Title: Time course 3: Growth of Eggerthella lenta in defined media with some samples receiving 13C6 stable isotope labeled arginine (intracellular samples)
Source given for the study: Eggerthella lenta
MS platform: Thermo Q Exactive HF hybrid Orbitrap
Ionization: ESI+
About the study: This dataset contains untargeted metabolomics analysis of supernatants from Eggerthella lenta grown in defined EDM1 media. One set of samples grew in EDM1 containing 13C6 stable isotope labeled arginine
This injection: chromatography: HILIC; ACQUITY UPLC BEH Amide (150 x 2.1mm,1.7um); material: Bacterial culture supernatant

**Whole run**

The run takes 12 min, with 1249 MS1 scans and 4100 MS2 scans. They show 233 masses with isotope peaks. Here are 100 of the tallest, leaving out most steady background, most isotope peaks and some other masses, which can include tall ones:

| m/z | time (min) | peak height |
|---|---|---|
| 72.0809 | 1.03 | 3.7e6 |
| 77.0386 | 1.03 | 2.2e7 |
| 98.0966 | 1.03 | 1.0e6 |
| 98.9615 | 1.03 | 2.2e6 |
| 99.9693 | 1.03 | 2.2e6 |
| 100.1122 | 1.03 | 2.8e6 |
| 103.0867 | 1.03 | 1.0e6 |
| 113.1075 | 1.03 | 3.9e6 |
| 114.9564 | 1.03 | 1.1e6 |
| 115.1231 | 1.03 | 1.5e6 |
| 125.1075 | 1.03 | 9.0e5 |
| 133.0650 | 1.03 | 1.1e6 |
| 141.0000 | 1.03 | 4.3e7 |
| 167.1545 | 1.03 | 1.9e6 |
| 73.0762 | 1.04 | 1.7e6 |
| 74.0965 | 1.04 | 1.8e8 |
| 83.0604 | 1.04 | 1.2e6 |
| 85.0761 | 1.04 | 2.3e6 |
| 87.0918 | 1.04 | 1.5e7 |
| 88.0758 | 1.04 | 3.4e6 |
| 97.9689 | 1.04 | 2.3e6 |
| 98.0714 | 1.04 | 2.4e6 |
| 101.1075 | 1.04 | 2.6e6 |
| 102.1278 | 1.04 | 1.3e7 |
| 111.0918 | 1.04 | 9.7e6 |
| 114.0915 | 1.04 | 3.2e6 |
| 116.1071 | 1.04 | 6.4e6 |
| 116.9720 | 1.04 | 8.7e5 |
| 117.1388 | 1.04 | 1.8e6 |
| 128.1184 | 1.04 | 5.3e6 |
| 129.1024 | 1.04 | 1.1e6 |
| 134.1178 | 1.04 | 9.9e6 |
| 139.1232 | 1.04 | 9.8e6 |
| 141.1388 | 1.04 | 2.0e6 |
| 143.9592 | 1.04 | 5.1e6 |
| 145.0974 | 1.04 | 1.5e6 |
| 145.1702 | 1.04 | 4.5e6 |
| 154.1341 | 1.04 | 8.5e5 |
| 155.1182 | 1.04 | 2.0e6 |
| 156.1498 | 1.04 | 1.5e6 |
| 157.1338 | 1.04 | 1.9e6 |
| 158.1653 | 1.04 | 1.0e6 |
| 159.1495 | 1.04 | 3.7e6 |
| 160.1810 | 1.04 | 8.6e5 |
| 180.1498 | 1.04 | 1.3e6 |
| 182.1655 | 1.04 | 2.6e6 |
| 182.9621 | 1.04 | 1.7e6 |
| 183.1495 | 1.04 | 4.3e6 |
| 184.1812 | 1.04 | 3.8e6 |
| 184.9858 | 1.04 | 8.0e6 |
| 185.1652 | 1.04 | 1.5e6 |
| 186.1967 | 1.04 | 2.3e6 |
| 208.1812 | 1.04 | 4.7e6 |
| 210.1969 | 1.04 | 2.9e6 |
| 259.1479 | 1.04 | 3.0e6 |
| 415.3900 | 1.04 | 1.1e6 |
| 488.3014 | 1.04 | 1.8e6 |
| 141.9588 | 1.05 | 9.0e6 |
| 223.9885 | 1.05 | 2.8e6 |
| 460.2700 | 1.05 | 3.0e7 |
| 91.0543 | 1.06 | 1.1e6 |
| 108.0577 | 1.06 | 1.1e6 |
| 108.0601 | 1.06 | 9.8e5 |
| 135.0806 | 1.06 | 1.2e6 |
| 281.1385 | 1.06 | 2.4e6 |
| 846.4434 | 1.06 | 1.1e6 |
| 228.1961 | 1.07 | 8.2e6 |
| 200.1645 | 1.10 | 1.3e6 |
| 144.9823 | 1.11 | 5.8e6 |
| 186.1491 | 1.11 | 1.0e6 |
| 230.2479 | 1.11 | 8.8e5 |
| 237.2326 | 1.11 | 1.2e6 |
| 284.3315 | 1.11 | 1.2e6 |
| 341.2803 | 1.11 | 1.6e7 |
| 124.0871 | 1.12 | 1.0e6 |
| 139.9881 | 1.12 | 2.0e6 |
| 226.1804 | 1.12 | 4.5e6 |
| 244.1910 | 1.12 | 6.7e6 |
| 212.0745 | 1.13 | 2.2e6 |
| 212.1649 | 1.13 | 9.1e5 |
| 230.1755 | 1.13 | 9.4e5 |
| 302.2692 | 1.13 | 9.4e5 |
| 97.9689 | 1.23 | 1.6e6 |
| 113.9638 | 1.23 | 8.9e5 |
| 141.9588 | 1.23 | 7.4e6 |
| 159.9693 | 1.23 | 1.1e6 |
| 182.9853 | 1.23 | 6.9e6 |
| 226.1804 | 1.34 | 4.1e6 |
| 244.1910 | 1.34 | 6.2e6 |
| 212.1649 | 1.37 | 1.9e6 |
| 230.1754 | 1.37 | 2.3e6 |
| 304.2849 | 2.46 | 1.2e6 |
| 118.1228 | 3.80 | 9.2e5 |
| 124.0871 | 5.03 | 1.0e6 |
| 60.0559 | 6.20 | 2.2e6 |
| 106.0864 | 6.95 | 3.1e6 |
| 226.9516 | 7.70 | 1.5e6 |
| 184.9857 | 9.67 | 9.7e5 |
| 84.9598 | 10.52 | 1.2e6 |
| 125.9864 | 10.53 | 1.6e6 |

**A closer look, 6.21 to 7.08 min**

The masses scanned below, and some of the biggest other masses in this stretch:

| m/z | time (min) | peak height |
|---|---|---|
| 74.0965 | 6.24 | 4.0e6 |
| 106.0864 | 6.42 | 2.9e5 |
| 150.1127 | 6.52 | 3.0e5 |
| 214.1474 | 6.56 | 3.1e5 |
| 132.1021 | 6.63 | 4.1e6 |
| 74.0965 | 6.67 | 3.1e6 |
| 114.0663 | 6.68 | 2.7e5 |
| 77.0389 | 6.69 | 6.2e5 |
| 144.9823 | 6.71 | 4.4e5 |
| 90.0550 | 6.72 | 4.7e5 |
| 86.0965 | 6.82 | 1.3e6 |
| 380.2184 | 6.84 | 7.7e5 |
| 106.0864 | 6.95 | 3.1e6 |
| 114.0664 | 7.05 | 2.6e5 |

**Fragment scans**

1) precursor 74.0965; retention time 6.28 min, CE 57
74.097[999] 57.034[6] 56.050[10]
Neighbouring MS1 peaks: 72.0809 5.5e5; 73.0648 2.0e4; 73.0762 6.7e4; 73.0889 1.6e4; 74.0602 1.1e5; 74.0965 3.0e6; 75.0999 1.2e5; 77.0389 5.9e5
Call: Ion formula C4H12N+; adduct and structure open.

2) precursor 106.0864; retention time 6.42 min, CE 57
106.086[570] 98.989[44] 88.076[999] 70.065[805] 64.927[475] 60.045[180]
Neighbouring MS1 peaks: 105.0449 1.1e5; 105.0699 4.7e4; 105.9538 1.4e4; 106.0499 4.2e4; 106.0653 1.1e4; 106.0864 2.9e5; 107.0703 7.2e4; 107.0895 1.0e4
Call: Likely Diethanolamine, OCCNCCO (C4H11NO2, [M+H]+). Estimated probability 0.86. Class: Organonitrogen compounds.
Ranked candidates for C4H11NO2 [M+H]+: 0.86 Diethanolamine, OCCNCCO; 0.14 something else
Peak assignments: 60.045: C2H6NO+ (loss of C2H6O); 70.065: C4H8N+ (loss of 2 H2O); 88.076: C4H10NO+ (loss of H2O); 106.086: precursor

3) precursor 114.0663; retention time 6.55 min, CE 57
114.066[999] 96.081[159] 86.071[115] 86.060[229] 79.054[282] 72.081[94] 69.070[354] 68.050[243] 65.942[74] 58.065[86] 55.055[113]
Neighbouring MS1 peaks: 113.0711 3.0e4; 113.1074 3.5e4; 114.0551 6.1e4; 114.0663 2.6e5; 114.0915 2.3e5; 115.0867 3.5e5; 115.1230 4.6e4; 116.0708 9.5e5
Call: C4H8N3O+; most likely C4H7N3O as [M+H]+. No structure assigned. The spectrum may be mixed.

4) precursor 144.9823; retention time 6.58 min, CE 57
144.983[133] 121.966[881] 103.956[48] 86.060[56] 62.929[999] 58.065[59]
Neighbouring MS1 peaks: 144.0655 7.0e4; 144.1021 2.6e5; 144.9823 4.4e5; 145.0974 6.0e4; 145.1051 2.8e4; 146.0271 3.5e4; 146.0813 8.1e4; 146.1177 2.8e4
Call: Likely inorganic or metal-containing ion. Estimated probability 0.80.

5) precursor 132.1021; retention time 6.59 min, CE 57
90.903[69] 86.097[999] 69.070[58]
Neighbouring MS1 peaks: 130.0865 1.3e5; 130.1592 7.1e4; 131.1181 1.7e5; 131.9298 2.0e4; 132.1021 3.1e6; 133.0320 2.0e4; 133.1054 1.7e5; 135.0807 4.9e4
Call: C6H14NO2+; most likely C6H13NO2 as [M+H]+. No structure assigned. Estimated probability 0.82. Class: Carboxylic acids and derivatives.
Ranked candidates for C6H13NO2 [M+H]+: 0.36 Leucine, CC(C)CC(N)C(=O)O; 0.08 Isoleucine, CCC(C)C(N)C(=O)O; 0.04 Norleucine, CCCCC(N)C(=O)O; 0.52 something else
Peak assignments: 69.070: C5H9+ (loss of CH5NO2); 86.097: C5H12N+ (loss of CH2O2)

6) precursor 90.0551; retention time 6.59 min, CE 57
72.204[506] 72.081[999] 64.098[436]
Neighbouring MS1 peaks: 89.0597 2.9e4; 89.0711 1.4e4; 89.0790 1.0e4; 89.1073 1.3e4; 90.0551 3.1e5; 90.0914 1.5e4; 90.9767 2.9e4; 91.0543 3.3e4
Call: Ion formula C3H8NO2+; adduct and structure open. This scan alone may not settle the call. Much of the strong signal is not assigned to this ion.

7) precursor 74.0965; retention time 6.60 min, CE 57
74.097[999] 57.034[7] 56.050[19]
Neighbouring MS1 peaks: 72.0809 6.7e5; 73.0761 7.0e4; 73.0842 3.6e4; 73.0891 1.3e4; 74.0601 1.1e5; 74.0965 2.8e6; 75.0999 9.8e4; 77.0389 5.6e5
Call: Ion formula C4H12N+; adduct and structure open.

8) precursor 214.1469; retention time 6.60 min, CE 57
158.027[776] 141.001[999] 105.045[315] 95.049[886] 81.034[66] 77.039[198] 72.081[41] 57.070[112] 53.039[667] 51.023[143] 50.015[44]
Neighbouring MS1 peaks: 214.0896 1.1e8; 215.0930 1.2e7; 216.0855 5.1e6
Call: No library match. No confident formula. The spectrum may be mixed.

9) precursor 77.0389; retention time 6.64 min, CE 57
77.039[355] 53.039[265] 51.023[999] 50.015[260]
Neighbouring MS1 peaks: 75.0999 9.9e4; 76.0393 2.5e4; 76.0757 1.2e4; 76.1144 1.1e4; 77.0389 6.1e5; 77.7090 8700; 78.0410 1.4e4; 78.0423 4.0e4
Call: Tentative composition C6H5+. May be an in-source fragment. Estimated probability 0.67.
Peak assignments: 50.015: C4H2+•; 51.023: C4H3+ (loss of C2H2); 77.039: precursor

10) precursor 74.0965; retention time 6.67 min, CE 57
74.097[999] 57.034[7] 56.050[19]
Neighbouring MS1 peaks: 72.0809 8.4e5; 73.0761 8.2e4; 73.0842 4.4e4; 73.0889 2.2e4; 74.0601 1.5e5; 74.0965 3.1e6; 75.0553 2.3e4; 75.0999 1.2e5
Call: Ion formula C4H12N+; adduct and structure open.

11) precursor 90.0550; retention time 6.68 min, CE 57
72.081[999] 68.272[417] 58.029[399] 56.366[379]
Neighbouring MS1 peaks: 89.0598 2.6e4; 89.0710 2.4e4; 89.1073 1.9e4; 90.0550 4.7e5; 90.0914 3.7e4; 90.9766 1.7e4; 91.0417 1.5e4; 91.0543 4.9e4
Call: Tentative composition C3H8NO2+. Much of the strong signal is not assigned to this ion.

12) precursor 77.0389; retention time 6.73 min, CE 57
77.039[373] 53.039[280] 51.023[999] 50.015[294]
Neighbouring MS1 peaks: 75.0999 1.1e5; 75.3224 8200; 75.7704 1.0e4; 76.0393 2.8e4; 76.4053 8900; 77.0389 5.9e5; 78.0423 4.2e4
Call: Ion formula C6H5+; adduct and structure open. May be an in-source fragment. Estimated probability 0.91.
Peak assignments: 50.015: C4H2+•; 51.023: C4H3+ (loss of C2H2); 77.039: precursor

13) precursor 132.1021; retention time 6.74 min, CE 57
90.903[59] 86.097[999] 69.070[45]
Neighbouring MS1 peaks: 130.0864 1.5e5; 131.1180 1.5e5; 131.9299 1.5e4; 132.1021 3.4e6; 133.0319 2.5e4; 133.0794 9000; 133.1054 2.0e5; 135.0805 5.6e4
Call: C6H14NO2+; most likely C6H13NO2 as [M+H]+. No structure assigned. Estimated probability 0.78. Class: Carboxylic acids and derivatives.
Ranked candidates for C6H13NO2 [M+H]+: 0.36 Leucine, CC(C)CC(N)C(=O)O; 0.07 Isoleucine, CCC(C)C(N)C(=O)O; 0.03 Norleucine, CCCCC(N)C(=O)O; 0.54 something else
Peak assignments: 69.070: C5H9+ (loss of CH5NO2); 86.097: C5H12N+ (loss of CH2O2)

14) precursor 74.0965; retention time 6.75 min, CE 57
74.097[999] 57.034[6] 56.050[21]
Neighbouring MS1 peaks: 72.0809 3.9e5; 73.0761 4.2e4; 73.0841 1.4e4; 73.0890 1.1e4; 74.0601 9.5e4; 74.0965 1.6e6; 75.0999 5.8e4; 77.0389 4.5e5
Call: Ion formula C4H12N+; adduct and structure open.

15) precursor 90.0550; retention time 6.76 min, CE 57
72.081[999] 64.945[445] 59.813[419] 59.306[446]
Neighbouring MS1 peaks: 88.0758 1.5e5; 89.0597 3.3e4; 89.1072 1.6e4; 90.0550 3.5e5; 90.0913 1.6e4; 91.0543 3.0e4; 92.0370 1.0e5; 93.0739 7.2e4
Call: Ion formula C3H8NO2+; adduct and structure open. This scan alone may not settle the call. Much of the strong signal is not assigned to this ion.

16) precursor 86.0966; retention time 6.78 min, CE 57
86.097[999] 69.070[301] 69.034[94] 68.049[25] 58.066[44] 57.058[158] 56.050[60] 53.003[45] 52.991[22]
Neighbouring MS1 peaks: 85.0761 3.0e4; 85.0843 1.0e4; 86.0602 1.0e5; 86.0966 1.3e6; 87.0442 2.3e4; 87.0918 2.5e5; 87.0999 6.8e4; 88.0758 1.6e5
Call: C5H12N+; most likely C5H11N as [M+H]+. No structure assigned. Estimated probability 0.80.
Ranked candidates for C5H11N [M+H]+: 0.07 pentan-2-imine, CCCC(C)=N; 0.07 Piperidine, C1CCNCC1; 0.86 something else
Peak assignments: 56.050: C3H6N+ (loss of C2H6); 58.066: C3H8N+ (loss of C2H4); 69.070: C5H9+ (loss of NH3); 86.097: precursor

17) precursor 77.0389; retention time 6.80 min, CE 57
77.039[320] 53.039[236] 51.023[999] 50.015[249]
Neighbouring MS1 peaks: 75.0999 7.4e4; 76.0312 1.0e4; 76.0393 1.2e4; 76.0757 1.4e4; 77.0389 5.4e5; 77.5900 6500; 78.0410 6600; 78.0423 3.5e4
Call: Ion formula C6H5+; adduct and structure open. May be an in-source fragment. Estimated probability 0.91.
Peak assignments: 50.015: C4H2+•; 51.023: C4H3+ (loss of C2H2); 77.039: precursor

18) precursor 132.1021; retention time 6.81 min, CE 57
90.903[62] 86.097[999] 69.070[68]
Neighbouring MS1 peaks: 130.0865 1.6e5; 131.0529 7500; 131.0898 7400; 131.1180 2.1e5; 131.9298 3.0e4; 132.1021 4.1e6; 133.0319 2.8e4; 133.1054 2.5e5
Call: C6H14NO2+; most likely C6H13NO2 as [M+H]+. No structure assigned. Estimated probability 0.78. Class: Carboxylic acids and derivatives.
Ranked candidates for C6H13NO2 [M+H]+: 0.36 Leucine, CC(C)CC(N)C(=O)O; 0.10 Isoleucine, CCC(C)C(N)C(=O)O; 0.04 Norleucine, CCCCC(N)C(=O)O; 0.50 something else
Peak assignments: 69.070: C5H9+ (loss of CH5NO2); 86.097: C5H12N+ (loss of CH2O2)

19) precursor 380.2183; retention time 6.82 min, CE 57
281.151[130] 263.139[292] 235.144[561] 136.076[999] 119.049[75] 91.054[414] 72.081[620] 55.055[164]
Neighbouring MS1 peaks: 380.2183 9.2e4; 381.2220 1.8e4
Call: C19H30N3O5+; most likely C19H29N3O5 as [M+H]+. No structure assigned. Estimated probability 0.97.
Ranked candidates for C19H29N3O5 [M+H]+: 0.23 Val-tyr-val, CC(C)C(N)C(=O)NC(Cc1ccc(O)cc1)C(=O)NC(C(=O)O)C(C)C; 0.07 Tyr-Val-Val, CC(C)C(NC(=O)C(NC(=O)C(N)Cc1ccc(O)cc1)C(C)C)C(=O)O; 0.70 something else
Peak assignments: 55.055: C4H7+; 72.081: C4H10N+; 91.054: C7H7+; 119.049: C8H7O+; 136.076: C8H10NO+; 235.144: C13H19N2O2+; 263.139: C14H19N2O3+; 281.151: C14H21N2O4+ (loss of C5H9NO)

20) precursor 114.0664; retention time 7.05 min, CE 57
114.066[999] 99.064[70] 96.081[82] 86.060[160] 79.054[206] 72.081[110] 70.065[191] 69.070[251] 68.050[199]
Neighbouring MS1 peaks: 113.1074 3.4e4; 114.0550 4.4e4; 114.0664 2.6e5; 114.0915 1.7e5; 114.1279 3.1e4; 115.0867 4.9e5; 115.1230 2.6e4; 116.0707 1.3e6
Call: C4H8N3O+; most likely C4H7N3O as [M+H]+. No structure assigned. The spectrum may be mixed.

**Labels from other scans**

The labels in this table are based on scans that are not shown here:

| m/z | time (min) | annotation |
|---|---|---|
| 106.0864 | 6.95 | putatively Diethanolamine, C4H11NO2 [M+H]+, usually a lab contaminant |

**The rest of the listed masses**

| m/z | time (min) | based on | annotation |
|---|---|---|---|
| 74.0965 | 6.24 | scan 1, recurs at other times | probably C4H12N+ (perhaps background, or a peak's tail) |
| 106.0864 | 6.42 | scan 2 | likely Diethanolamine, C4H11NO2 [M+H]+, usually a lab contaminant |
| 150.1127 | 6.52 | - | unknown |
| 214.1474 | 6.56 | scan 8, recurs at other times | unknown (perhaps background, or a peak's tail) |
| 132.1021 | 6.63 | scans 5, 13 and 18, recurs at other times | probably C6H13NO2 [M+H]+ (perhaps background, or a peak's tail) |
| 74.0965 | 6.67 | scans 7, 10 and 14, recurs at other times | probably C4H12N+ (perhaps background, or a peak's tail) |
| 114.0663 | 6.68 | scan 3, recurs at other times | probably C4H7N3O [M+H]+ (the spectrum may be mixed) (perhaps background, or a peak's tail) |
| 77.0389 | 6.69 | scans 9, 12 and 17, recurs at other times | tentatively C6H5+ (perhaps background, or a peak's tail) |
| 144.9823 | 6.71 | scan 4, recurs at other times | probably an inorganic or metal-containing ion (perhaps background, or a peak's tail) |
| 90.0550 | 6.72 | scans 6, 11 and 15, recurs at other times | probably C3H8NO2+ (the spectrum may be mixed) (perhaps background, or a peak's tail) |
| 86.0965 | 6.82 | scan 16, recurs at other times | probably C5H11N [M+H]+ (perhaps background, or a peak's tail) |
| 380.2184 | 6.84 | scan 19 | probably C19H29N3O5 [M+H]+ |
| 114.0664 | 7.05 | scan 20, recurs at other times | probably C4H7N3O [M+H]+ (the spectrum may be mixed) (perhaps background, or a peak's tail) |